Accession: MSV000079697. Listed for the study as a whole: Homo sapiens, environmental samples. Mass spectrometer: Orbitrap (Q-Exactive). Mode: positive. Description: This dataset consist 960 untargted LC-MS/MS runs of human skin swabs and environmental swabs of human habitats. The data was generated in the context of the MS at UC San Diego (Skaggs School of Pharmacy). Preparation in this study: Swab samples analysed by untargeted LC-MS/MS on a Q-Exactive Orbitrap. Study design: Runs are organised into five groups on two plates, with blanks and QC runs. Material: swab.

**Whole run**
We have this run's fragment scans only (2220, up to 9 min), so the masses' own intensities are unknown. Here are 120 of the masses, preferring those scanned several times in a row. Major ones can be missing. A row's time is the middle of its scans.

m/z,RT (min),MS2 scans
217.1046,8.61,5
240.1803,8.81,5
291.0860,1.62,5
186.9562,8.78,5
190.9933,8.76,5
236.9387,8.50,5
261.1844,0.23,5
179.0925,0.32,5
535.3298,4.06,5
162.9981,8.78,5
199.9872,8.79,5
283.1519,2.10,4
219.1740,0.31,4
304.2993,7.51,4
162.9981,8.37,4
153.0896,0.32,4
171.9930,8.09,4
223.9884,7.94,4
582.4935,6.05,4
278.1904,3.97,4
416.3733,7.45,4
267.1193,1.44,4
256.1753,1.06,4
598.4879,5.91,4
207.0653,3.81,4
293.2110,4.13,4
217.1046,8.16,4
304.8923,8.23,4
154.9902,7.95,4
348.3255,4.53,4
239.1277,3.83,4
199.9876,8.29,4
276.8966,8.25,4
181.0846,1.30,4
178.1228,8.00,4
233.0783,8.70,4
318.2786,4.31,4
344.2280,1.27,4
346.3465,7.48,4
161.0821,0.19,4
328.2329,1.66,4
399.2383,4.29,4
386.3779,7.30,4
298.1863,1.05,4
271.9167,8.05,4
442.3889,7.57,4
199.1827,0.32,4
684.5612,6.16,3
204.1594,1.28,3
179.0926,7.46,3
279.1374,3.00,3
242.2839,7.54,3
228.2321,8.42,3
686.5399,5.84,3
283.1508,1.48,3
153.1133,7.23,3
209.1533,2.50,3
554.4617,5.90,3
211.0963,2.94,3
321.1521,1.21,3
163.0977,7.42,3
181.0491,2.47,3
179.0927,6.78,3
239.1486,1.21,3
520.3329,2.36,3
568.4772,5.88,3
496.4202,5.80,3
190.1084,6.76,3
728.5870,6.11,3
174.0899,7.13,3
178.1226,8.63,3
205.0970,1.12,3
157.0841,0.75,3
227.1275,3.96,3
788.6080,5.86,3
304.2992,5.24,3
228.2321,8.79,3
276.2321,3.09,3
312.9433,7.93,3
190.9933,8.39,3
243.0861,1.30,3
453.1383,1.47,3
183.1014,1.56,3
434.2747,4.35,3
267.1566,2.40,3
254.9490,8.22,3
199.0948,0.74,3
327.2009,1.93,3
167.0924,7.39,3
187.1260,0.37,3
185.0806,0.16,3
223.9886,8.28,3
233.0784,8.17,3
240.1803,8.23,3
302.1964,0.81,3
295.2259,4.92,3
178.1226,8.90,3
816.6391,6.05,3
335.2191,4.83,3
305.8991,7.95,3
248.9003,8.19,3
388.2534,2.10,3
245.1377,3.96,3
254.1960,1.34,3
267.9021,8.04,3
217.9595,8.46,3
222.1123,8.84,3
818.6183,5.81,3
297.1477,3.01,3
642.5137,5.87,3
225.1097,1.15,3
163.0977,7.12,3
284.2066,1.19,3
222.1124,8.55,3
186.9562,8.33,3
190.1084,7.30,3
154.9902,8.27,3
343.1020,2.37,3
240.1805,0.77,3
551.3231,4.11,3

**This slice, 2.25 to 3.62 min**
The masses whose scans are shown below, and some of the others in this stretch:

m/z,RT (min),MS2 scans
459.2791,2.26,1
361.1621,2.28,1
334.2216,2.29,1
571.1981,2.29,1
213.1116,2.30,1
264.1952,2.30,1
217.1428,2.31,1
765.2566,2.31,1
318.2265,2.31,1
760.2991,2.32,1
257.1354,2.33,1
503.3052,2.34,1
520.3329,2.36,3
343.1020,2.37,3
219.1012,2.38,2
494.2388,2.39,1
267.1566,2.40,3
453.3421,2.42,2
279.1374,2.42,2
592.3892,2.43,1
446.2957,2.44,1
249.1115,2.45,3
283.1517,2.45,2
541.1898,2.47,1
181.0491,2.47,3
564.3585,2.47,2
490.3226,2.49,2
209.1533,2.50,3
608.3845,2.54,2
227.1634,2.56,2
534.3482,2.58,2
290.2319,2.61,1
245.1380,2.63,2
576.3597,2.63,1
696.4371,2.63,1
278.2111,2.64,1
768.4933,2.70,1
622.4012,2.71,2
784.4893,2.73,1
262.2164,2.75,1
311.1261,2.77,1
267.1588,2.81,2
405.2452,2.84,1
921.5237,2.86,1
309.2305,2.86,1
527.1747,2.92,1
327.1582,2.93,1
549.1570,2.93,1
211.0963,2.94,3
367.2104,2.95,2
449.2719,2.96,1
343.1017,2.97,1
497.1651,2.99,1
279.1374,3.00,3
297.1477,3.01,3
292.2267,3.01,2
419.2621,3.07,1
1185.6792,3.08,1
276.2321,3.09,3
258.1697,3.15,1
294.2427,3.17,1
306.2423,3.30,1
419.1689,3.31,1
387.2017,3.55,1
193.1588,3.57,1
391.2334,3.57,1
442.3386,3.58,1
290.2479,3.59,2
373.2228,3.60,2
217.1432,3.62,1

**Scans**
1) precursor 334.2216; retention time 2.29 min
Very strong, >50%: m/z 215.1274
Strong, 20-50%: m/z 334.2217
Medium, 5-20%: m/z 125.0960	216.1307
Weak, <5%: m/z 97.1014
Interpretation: The ion is C16H32NO6+. A better scan would help confirm this.
Peak formulas, by exact mass:
m/z 97.1014 C7H13+
m/z 125.0960 C8H13O+
m/z 215.1274 C11H19O4+ loss of C5H13NO2
m/z 334.2217 C16H32NO6+ precursor

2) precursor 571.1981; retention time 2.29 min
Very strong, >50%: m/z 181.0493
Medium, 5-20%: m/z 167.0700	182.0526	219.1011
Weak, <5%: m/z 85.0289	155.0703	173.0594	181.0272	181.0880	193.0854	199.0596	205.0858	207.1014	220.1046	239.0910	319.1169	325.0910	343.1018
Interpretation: Ion C26H35O14+, likely [M+H]+ of C26H34O14; structure open.
Peak formulas, by exact mass:
m/z 167.0700 C9H11O3+
m/z 181.0493 C9H9O4+
m/z 219.1011 C13H15O3+

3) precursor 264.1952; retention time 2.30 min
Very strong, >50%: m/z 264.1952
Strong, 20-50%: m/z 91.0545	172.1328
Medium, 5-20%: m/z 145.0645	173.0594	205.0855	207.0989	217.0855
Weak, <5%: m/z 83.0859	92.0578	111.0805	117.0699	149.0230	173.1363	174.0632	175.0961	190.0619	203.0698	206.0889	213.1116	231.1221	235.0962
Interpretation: Ion C16H26NO2+, likely [M]+ of C16H26NO2; structure open.
Peak formulas, by exact mass:
m/z 91.0545 C7H7+ loss of C9H19NO2
m/z 145.0645 C10H9O+
m/z 172.1328 C9H18NO2+ loss of C7H8
m/z 264.1952 C16H26NO2+ precursor

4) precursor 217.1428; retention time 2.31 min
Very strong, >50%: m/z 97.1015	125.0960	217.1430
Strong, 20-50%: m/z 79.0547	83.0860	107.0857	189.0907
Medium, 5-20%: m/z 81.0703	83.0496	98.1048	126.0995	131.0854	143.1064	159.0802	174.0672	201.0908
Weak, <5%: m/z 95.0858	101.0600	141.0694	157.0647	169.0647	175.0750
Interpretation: Ion C11H21O4+, likely [M+H]+ of C11H20O4; structure open.
Peak formulas, by exact mass:
m/z 79.0547 C6H7+
m/z 81.0703 C6H9+ loss of C5H12O4
m/z 83.0496 C5H7O+ loss of C6H14O3
m/z 83.0860 C6H11+ loss of C5H10O4
m/z 95.0858 C7H11+ loss of C4H10O4
m/z 97.1015 C7H13+ loss of C4H8O4
m/z 107.0857 C8H11+
m/z 125.0960 C8H13O+ loss of C3H8O3
m/z 131.0854 C10H11+
m/z 143.1064 C8H15O2+ loss of C3H6O2
m/z 217.1430 C11H21O4+ precursor

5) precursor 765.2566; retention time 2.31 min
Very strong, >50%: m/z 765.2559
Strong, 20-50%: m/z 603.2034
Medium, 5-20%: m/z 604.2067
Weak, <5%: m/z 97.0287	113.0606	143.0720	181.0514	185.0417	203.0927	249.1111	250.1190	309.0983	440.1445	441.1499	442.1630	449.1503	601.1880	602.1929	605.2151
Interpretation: [M+Na]+ of C34H46O18; probably Eleutheroside E, COc1cc(C2OCC3C(c4cc(OC)c(OC5OC(CO)C(O)C(O)C5O)c(OC)c4)OCC23)cc(OC)c1OC1OC(CO)C(O)C(O)C1O or a near isomer. Class: Lignan glycosides.
Peak formulas, by exact mass:
m/z 97.0287 C5H5O2+
m/z 185.0417 C6H10NaO5+
m/z 440.1445 C22H25NaO8+•
m/z 449.1503 C15H29O15+
m/z 601.1880 C28H34NaO13+ loss of C6H12O5
m/z 603.2034 C28H36NaO13+ loss of C6H10O5
m/z 765.2559 C34H46NaO18+ precursor

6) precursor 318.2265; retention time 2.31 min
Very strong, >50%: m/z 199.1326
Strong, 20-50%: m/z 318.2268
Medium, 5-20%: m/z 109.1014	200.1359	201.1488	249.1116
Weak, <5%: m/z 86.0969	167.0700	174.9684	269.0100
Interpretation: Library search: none. Formula candidates: C16H32NO5+, score 0.41. Low-mass fragments fit 109.1014 C8H13+.

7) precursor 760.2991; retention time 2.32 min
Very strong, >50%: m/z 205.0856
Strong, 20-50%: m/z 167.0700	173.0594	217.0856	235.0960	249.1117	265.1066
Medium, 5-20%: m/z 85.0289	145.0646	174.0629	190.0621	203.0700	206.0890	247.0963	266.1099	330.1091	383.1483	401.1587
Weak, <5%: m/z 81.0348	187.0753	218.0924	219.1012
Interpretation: Elutes with scan 5, and the two masses fit one molecule, C34H46O18, as [M+Na]+ there and [M+NH4]+ here. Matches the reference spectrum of Eleutheroside E. Formula C34H46O18, ion [M+NH4]+, structure O1C(CO)C(O)C(O)C(O)C1Oc1c(OC)cc(C2OCC3C(c4cc(OC)c(OC5OC(CO)C(O)C(O)C5O)c(OC)c4)OCC23)cc1OC. A positional isomer or stereoisomer could give the same spectrum.
Peak formulas, by exact mass:
m/z 85.0289 C4H5O2+
m/z 145.0646 C10H9O+
m/z 167.0700 C9H11O3+
m/z 173.0594 C11H9O2+
m/z 187.0753 C12H11O2+
m/z 190.0621 C11H10O3+•
m/z 203.0700 C12H11O3+
m/z 205.0856 C12H13O3+
m/z 217.0856 C13H13O3+
m/z 219.1012 C13H15O3+
m/z 235.0960 C13H15O4+
m/z 247.0963 C14H15O4+
m/z 265.1066 C14H17O5+
m/z 383.1483 C22H23O6+
m/z 401.1587 C22H25O7+

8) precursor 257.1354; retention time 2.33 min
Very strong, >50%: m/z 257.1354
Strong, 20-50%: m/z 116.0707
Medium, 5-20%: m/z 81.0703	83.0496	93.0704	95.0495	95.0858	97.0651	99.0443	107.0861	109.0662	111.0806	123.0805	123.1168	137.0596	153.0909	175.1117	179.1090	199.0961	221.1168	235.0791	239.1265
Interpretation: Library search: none. Formula: undetermined. Precursor loses H2O to 239.1265. Low-mass fragments fit 107.0861 C8H11+, 95.0858 C7H11+, 93.0704 C7H9+, 81.0703 C6H9+.

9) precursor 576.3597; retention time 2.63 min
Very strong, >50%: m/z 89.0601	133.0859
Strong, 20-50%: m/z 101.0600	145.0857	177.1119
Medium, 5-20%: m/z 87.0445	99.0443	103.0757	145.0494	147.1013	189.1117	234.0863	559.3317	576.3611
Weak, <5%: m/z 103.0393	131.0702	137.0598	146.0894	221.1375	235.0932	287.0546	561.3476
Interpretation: Ion C25H54NO13+, likely [M+NH4]+ of C25H50O13; structure open. A better scan would help confirm this.
Peak formulas, by exact mass:
m/z 87.0445 C4H7O2+
m/z 89.0601 C4H9O2+
m/z 99.0443 C5H7O2+
m/z 101.0600 C5H9O2+
m/z 103.0393 C4H7O3+
m/z 103.0757 C5H11O2+
m/z 131.0702 C6H11O3+
m/z 145.0494 C6H9O4+
m/z 145.0857 C7H13O3+
m/z 147.1013 C7H15O3+
m/z 177.1119 C8H17O4+
m/z 189.1117 C9H17O4+
m/z 559.3317 C25H51O13+ loss of NH3
m/z 576.3611 C25H54NO13+ precursor
Possible structures for C25H50O13 [M+NH4]+ (probability):
0.04 COCCOCCOCCOCCOCCOCCOCCOCCOCCOCCOCCC(=O)OC
0.03 OCCOCCOCCOCCOCCOCCOCCOCCOCCOCCOCCOCC1CO1
0.03 CCOC(=O)CCOCCOCCOCCOCCOCCOCCOCCOCCOCCOCCO
0.90 something else

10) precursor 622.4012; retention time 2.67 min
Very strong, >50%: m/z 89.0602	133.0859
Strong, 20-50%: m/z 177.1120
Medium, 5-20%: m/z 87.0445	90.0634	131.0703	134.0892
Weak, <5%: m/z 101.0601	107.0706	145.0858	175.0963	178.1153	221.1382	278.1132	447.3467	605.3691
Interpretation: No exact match. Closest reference: dodecaethylene glycol, OCCOCCOCCOCCOCCOCCOCCOCCOCCOCCOCCOCCO ([M+NH4]+ 564.3590), shifted by +58.0419 (+C3H6O). (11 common, 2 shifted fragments) Ion C27H60NO14+, neutral C27H56O14. Treat the relationship as a lead only.
Peak formulas, by exact mass:
m/z 87.0445 C4H7O2+
m/z 89.0602 C4H9O2+
m/z 131.0703 C6H11O3+
m/z 145.0858 C7H13O3+
m/z 175.0963 C8H15O4+
m/z 177.1120 C8H17O4+
m/z 221.1382 C10H21O5+

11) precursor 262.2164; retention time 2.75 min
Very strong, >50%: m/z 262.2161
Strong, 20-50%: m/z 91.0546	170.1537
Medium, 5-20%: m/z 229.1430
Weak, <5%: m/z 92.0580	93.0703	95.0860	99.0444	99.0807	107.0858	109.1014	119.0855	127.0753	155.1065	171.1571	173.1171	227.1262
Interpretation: Ion C17H28NO+, likely [M]+ of C17H28NO; structure open. Class: Benzene and substituted derivatives.
Peak formulas, by exact mass:
m/z 91.0546 C7H7+ loss of C10H21NO
m/z 109.1014 C8H13+ loss of C9H15NO
m/z 170.1537 C10H20NO+ loss of C7H8
m/z 262.2161 C17H28NO+ precursor
Possible structures for C17H28NO [M]+ (probability):
0.20 CC(=O)CCCCCC[N+](C)(C)Cc1ccccc1 (in silico)
0.80 something else

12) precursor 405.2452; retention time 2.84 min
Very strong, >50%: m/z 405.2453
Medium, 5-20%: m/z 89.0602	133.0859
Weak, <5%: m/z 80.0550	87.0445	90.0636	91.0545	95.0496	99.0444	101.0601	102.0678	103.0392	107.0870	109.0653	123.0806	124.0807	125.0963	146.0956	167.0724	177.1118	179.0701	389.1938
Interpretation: Ion C18H38NaO8+, likely [M+Na]+ of C18H38O8; structure open. Class: Organooxygen compounds. Another ion of the same compound would help confirm this.
Peak formulas, by exact mass:
m/z 87.0445 C4H7O2+
m/z 89.0602 C4H9O2+
m/z 91.0545 C7H7+
m/z 95.0496 C6H7O+
m/z 99.0444 C5H7O2+
m/z 101.0601 C5H9O2+
m/z 103.0392 C4H7O3+
m/z 109.0653 C7H9O+
m/z 123.0806 C8H11O+
m/z 125.0963 C8H13O+
m/z 177.1118 C8H17O4+
m/z 179.0701 C10H11O3+
m/z 405.2453 C18H38NaO8+ precursor

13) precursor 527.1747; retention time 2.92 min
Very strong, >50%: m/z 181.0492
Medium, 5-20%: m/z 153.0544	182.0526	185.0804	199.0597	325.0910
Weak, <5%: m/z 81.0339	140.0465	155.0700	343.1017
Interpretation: [M+H]+ of C24H30O13; a weak lead is COc1cc(C(=O)OCC2OC(Oc3cc(OC)c(OC)c(OC)c3)C(O)C(O)C2O)cc(OC)c1O or something close to it. Class: Tannins.
Peak formulas, by exact mass:
m/z 153.0544 C8H9O3+
m/z 155.0700 C8H11O3+
m/z 181.0492 C9H9O4+
m/z 185.0804 C9H13O4+
m/z 199.0597 C9H11O5+
m/z 325.0910 C15H17O8+
Possible structures for C24H30O13 [M+H]+ (probability):
0.12 COc1cc(C(=O)OCC2OC(Oc3cc(OC)c(OC)c(OC)c3)C(O)C(O)C2O)cc(OC)c1O
0.04 COc1cc(OC)c(OC2OC(COC(=O)c3cc(OC)c(O)c(OC)c3)C(O)C(O)C2O)c(OC)c1 (in silico)
0.84 something else

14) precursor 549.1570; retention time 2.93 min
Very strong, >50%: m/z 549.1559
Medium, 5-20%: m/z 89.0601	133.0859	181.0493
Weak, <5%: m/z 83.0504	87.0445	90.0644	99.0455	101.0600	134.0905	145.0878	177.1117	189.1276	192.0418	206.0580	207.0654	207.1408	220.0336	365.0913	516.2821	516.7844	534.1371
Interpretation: Elutes with scan 13, and the two masses fit one molecule, C24H30O13, as [M+H]+ there and [M+Na]+ here. The ion is then C24H30NaO13+.
Peak formulas, by exact mass:
m/z 87.0445 C4H7O2+
m/z 89.0601 C4H9O2+
m/z 101.0600 C5H9O2+
m/z 177.1117 C8H17O4+
m/z 181.0493 C9H9O4+
m/z 189.1276 C13H17O+
m/z 207.0654 C11H11O4+
m/z 220.0336 C9H9NaO5+•
m/z 549.1559 C24H30NaO13+ precursor

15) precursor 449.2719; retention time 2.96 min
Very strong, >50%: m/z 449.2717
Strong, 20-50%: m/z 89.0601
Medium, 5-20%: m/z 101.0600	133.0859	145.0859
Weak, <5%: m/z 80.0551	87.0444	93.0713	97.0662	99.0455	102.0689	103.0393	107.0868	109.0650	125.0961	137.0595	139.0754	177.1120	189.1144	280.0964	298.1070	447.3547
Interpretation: Ion C20H42NaO9+, likely [M+Na]+ of C20H42O9; structure open. Class: Organooxygen compounds. Another ion of the same compound would help confirm this.
Peak formulas, by exact mass:
m/z 87.0444 C4H7O2+
m/z 89.0601 C4H9O2+
m/z 101.0600 C5H9O2+
m/z 103.0393 C4H7O3+
m/z 109.0650 C7H9O+
m/z 125.0961 C8H13O+
m/z 137.0595 C8H9O2+
m/z 139.0754 C8H11O2+
m/z 145.0859 C7H13O3+
m/z 177.1120 C8H17O4+
m/z 449.2717 C20H42NaO9+ precursor

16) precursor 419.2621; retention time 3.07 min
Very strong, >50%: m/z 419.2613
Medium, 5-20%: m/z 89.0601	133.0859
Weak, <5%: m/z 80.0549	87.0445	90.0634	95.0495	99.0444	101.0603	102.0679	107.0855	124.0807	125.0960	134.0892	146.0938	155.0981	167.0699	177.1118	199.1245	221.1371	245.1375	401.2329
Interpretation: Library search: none. Formula candidates: C21H39O8+, score 0.13. Low-mass fragments fit 89.0601 C4H9O2+, 87.0445 C4H7O2+.

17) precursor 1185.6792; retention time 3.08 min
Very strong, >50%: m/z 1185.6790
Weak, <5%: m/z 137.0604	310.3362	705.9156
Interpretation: Best ion formula, uncertain: C52H106NaO27+. Another ion of the same compound would help confirm this.

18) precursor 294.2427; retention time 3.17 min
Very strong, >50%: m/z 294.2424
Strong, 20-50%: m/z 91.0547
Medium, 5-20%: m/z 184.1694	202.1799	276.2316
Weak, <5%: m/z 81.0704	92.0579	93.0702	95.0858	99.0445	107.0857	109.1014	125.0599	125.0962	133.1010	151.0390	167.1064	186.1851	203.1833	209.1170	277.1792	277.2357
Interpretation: The ion is C18H32NO2+.
Peak formulas, by exact mass:
m/z 81.0704 C6H9+
m/z 91.0547 C7H7+
m/z 93.0702 C7H9+
m/z 95.0858 C7H11+ loss of C11H21NO2
m/z 99.0445 C5H7O2+ loss of C13H25N
m/z 107.0857 C8H11+ loss of C10H21NO2
m/z 125.0599 C7H9O2+ loss of C11H23N
m/z 125.0962 C8H13O+ loss of C10H19NO
m/z 167.1064 C10H15O2+ loss of C8H17N
m/z 184.1694 C11H22NO+ loss of C7H10O
m/z 186.1851 C11H24NO+ loss of C7H8O
m/z 202.1799 C11H24NO2+ loss of C7H8
m/z 276.2316 C18H30NO+ loss of H2O
m/z 294.2424 C18H32NO2+ precursor

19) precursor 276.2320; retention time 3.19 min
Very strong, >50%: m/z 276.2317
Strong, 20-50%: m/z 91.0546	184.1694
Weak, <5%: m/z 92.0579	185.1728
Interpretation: Ion C18H30NO+, likely [M]+ of C18H30NO; structure open.
Peak formulas, by exact mass:
m/z 91.0546 C7H7+ loss of C11H23NO
m/z 184.1694 C11H22NO+ loss of C7H8
m/z 276.2317 C18H30NO+ precursor
Possible structures for C18H30NO [M]+ (probability):
0.21 CC(=O)CCCCCCC[N+](C)(C)Cc1ccccc1 (in silico)
0.79 something else

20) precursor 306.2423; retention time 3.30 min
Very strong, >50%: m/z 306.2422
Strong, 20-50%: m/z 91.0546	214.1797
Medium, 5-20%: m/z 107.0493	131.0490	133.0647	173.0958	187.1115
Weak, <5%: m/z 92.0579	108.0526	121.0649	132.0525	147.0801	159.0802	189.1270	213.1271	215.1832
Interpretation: Ion C19H32NO2+, likely [M]+ of C19H32NO2; structure open.
Peak formulas, by exact mass:
m/z 91.0546 C7H7+
m/z 107.0493 C7H7O+ loss of C12H25NO
m/z 131.0490 C9H7O+
m/z 133.0647 C9H9O+ loss of C10H23NO
m/z 147.0801 C10H11O+ loss of C9H21NO
m/z 159.0802 C11H11O+
m/z 214.1797 C12H24NO2+ loss of C7H8
m/z 306.2422 C19H32NO2+ precursor
Possible structures for C19H32NO2 [M]+ (probability):
0.14 C[N+](C)(CCCCCCCCCC(=O)O)Cc1ccccc1 (in silico)
0.86 something else

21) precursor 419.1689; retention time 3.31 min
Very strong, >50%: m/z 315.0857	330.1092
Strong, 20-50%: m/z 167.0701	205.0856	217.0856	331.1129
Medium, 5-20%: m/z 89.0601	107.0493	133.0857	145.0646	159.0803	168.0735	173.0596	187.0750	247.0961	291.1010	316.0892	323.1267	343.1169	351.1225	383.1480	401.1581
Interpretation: [M+H]+ of C22H26O8; probably syringaresinol, COc1cc(C2OCC3C(c4cc(OC)c(O)c(OC)c4)OCC23)cc(OC)c1O or a near isomer.
Peak formulas, by exact mass:
m/z 89.0601 C4H9O2+
m/z 107.0493 C7H7O+
m/z 145.0646 C10H9O+
m/z 159.0803 C11H11O+
m/z 167.0701 C9H11O3+
m/z 173.0596 C11H9O2+
m/z 187.0750 C12H11O2+
m/z 205.0856 C12H13O3+
m/z 217.0856 C13H13O3+
m/z 247.0961 C14H15O4+ loss of C8H12O4
m/z 291.1010 C19H15O3+
m/z 315.0857 C17H15O6+ loss of C5H12O2
m/z 323.1267 C20H19O4+
m/z 330.1092 C18H18O6+•
m/z 343.1169 C19H19O6+ loss of C3H8O2
m/z 351.1225 C21H19O5+
m/z 383.1480 C22H23O6+ loss of 2 H2O
m/z 401.1581 C22H25O7+ loss of H2O
Possible structures for C22H26O8 [M+H]+ (probability):
0.33 syringaresinol, COc1cc(C2OCC3C(c4cc(OC)c(O)c(OC)c4)OCC23)cc(OC)c1O
0.67 something else

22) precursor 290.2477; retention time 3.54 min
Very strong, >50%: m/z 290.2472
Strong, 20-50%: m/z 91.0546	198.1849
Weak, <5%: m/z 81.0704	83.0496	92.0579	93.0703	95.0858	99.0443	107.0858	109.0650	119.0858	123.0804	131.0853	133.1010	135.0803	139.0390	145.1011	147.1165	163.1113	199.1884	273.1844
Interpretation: Ion C19H32NO+, likely [M]+ of C19H32NO; structure open.
Peak formulas, by exact mass:
m/z 91.0546 C7H7+ loss of C12H25NO
m/z 198.1849 C12H24NO+ loss of C7H8
m/z 290.2472 C19H32NO+ precursor
Possible structures for C19H32NO [M]+ (probability):
0.20 CC(=O)CCCCCCCC[N+](C)(C)Cc1ccccc1 (in silico)
0.80 something else

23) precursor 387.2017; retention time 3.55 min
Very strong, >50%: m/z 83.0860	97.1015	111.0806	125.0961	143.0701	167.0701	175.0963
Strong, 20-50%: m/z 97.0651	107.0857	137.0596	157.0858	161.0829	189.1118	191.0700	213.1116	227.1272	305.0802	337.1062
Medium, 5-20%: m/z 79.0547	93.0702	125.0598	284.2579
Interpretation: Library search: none. Formula candidates: C19H31O8+, score 0.48; C20H27N4O4+, score 0.30. Low-mass fragments fit 157.0858 C8H13O3+, 143.0701 C7H11O3+, 125.0961 C8H13O+, 125.0598 C7H9O2+, 111.0806 C7H11O+, 107.0857 C8H11+, 97.1015 C7H13+, 97.0651 C6H9O+, 93.0702 C7H9+, 83.0860 C6H11+, 79.0547 C6H7+.

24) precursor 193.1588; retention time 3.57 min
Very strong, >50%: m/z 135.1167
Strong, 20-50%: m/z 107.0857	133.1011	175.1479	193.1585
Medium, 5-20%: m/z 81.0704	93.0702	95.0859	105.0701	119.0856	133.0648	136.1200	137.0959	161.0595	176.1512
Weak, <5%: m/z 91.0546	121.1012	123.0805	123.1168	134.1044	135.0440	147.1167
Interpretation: Ion C13H21O+, likely [M+H]+ of C13H20O; structure open.
Peak formulas, by exact mass:
m/z 81.0704 C6H9+ loss of C7H12O
m/z 93.0702 C7H9+ loss of C6H12O
m/z 95.0859 C7H11+ loss of C6H10O
m/z 105.0701 C8H9+ loss of C5H12O
m/z 107.0857 C8H11+ loss of C5H10O
m/z 119.0856 C9H11+ loss of C4H10O
m/z 123.1168 C9H15+ loss of C4H6O
m/z 135.1167 C10H15+ loss of C3H6O
m/z 137.0959 C9H13O+ loss of C4H8
m/z 147.1167 C11H15+ loss of C2H6O
m/z 175.1479 C13H19+ loss of H2O
m/z 193.1585 C13H21O+ precursor
Possible structures for C13H20O [M+H]+ (probability):
0.10 Ionone, CC(=O)C=CC1C(C)=CCCC1(C)C
0.05 1-(3-methyl-6-prop-1-en-2-ylcyclohex-2-en-1-yl)propan-2-one, C=C(C)C1CCC(C)=CC1CC(C)=O
0.04 pseudoionone, CC(=O)C=CC=C(C)CCC=C(C)C
0.81 something else

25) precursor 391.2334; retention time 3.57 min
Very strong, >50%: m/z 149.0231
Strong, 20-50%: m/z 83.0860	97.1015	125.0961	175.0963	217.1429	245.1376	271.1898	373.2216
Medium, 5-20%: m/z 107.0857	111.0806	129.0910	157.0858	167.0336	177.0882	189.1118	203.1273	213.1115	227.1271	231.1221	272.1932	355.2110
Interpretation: Best ion formula, uncertain: C19H35O8+.
Peak formulas, by exact mass:
m/z 83.0860 C6H11+
m/z 97.1015 C7H13+
m/z 107.0857 C8H11+
m/z 111.0806 C7H11O+
m/z 125.0961 C8H13O+
m/z 129.0910 C7H13O2+
m/z 149.0231 C8H5O3+
m/z 157.0858 C8H13O3+
m/z 167.0336 C8H7O4+
m/z 175.0963 C8H15O4+
m/z 189.1118 C9H17O4+
m/z 203.1273 C10H19O4+ loss of C9H16O4
m/z 213.1115 C11H17O4+ loss of C8H18O4
m/z 217.1429 C11H21O4+ loss of C8H14O4
m/z 227.1271 C12H19O4+ loss of C7H16O4
m/z 231.1221 C11H19O5+ loss of C8H16O3
m/z 245.1376 C12H21O5+ loss of C7H14O3
m/z 271.1898 C15H27O4+ loss of C4H8O4
m/z 355.2110 C19H31O6+ loss of 2 H2O
m/z 373.2216 C19H33O7+ loss of H2O

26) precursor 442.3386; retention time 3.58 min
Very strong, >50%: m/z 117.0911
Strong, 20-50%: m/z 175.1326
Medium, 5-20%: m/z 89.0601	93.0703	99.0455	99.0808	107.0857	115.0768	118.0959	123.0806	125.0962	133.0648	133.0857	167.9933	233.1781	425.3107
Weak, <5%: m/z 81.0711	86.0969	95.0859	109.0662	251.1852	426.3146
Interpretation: [M+NH4]+ of C21H44O8; probably PPG (7), CC(O)COC(C)COC(C)COC(C)COC(C)COC(C)COC(C)CO or a near isomer.
Peak formulas, by exact mass:
m/z 89.0601 C4H9O2+
m/z 93.0703 C7H9+
m/z 95.0859 C7H11+
m/z 99.0808 C6H11O+
m/z 107.0857 C8H11+
m/z 117.0911 C6H13O2+
m/z 123.0806 C8H11O+
m/z 125.0962 C8H13O+
m/z 133.0648 C9H9O+
m/z 175.1326 C9H19O3+
m/z 233.1781 C15H23NO+•
m/z 251.1852 C12H27O5+ loss of C9H21NO3
m/z 425.3107 C21H45O8+ loss of NH3
Possible structures for C21H44O8 [M+NH4]+ (probability):
0.44 PPG (7), CC(O)COC(C)COC(C)COC(C)COC(C)COC(C)COC(C)CO
0.10 OCCCOCCCOCCCOCCCOCCCOCCCOCCCO
0.07 CC(O)COCC(C)OCC(C)OCC(C)OCC(C)OCC(C)OCC(C)O
0.39 something else

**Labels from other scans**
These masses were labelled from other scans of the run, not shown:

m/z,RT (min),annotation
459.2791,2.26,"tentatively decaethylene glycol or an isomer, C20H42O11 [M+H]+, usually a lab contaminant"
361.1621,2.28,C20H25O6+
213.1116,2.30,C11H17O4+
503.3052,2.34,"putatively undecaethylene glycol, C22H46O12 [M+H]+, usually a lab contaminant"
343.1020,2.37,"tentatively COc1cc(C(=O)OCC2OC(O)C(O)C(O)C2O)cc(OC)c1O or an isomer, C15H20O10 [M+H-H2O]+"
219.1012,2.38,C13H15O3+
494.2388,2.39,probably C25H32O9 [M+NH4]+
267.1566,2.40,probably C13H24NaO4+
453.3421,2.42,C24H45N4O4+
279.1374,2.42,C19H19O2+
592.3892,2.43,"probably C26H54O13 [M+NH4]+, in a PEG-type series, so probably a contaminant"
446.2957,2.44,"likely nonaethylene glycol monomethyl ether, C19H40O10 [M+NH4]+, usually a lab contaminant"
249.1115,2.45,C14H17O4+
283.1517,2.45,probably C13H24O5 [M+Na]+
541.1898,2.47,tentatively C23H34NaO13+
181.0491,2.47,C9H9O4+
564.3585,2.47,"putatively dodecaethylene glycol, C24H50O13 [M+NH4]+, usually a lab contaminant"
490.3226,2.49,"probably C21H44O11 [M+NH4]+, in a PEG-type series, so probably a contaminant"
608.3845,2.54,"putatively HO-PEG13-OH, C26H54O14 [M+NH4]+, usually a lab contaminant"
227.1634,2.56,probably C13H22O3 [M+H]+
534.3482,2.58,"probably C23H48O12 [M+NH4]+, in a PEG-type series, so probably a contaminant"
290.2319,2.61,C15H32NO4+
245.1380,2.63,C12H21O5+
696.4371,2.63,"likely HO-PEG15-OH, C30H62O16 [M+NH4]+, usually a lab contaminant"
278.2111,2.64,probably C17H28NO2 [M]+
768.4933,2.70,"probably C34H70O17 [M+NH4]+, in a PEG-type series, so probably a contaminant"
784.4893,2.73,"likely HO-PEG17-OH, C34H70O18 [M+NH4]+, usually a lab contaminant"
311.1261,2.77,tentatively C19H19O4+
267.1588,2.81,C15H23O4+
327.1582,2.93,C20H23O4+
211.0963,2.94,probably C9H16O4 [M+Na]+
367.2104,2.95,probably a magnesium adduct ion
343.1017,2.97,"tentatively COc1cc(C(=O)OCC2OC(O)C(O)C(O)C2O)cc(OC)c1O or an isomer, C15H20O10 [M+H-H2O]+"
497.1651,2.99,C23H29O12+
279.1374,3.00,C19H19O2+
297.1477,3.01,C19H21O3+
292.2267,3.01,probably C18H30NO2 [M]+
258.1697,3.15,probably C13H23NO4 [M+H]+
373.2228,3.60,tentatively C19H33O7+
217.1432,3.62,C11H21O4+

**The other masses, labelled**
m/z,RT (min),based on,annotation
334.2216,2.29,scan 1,probably C16H32NO6+
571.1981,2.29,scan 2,probably C26H34O14 [M+H]+
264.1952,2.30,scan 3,probably C16H26NO2 [M]+
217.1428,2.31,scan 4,probably C11H20O4 [M+H]+
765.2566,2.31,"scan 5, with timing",probably [M+Na]+ of the molecule that gives 760.2991 (putatively Eleutheroside E or an isomer)
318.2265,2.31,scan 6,unlabelled
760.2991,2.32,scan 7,"putatively Eleutheroside E or an isomer, C34H46O18 [M+NH4]+"
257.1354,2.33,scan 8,unlabelled
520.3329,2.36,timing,"probably [M+NH4]+ of the molecule that gives 503.3052 (putatively undecaethylene glycol), usually a lab contaminant"
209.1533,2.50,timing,probably [M+H-H2O]+ of the molecule that gives 227.1634 (C13H22O3)
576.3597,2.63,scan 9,probably C25H50O13 [M+NH4]+
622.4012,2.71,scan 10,"probably C27H56O14 [M+NH4]+, in a PEG-type series, so probably a contaminant"
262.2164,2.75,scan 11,probably C17H28NO [M]+
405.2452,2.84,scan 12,probably C18H38O8 [M+Na]+
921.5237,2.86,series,"likely an ethoxylated polymer, one of a series with steps of C2H4O"
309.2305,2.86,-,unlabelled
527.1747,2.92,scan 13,"tentatively COc1cc(C(=O)OCC2OC(Oc3cc(OC)c(OC)c(OC)c3)C(O)C(O)C2O)cc(OC)c1O or an isomer, C24H30O13 [M+H]+"
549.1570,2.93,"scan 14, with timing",probably [M+Na]+ of the molecule that gives 527.1747 (C24H30O13)
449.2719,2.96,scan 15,probably C20H42O9 [M+Na]+
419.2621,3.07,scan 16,unlabelled
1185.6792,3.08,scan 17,"tentatively C52H106NaO27+, in a PEG-type series, so probably a contaminant"
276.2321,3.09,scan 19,probably C18H30NO [M]+
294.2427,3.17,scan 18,C18H32NO2+
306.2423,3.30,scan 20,probably C19H32NO2 [M]+
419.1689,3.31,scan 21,"likely syringaresinol or an isomer, C22H26O8 [M+H]+"
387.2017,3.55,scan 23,unlabelled
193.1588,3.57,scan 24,probably C13H20O [M+H]+
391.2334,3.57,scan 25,tentatively C19H35O8+
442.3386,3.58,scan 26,"likely PPG (7) or an isomer, C21H44O8 [M+NH4]+, usually a lab contaminant"
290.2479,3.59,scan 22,probably C19H32NO [M]+

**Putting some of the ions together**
- At 2.32 min, 2 masses probably come from one molecule, putatively Eleutheroside E or an isomer (C34H46O18): 760.2991 [M+NH4]+ and 765.2566 [M+Na]+.
- At 2.34 min, 2 masses probably come from one molecule, putatively undecaethylene glycol (C22H46O12), usually a lab contaminant: 503.3052 [M+H]+ and 520.3329 [M+NH4]+.
- At 2.56 min, 2 masses probably come from one molecule, C13H22O3: 227.1634 [M+H]+ and 209.1533 [M+H-H2O]+.
- At 2.92 min, 2 masses probably come from one molecule, tentatively COc1cc(C(=O)OCC2OC(Oc3cc(OC)c(OC)c(OC)c3)C(O)C(O)C2O)cc(OC)c1O or an isomer (C24H30O13): 527.1747 [M+H]+ and 549.1570 [M+Na]+.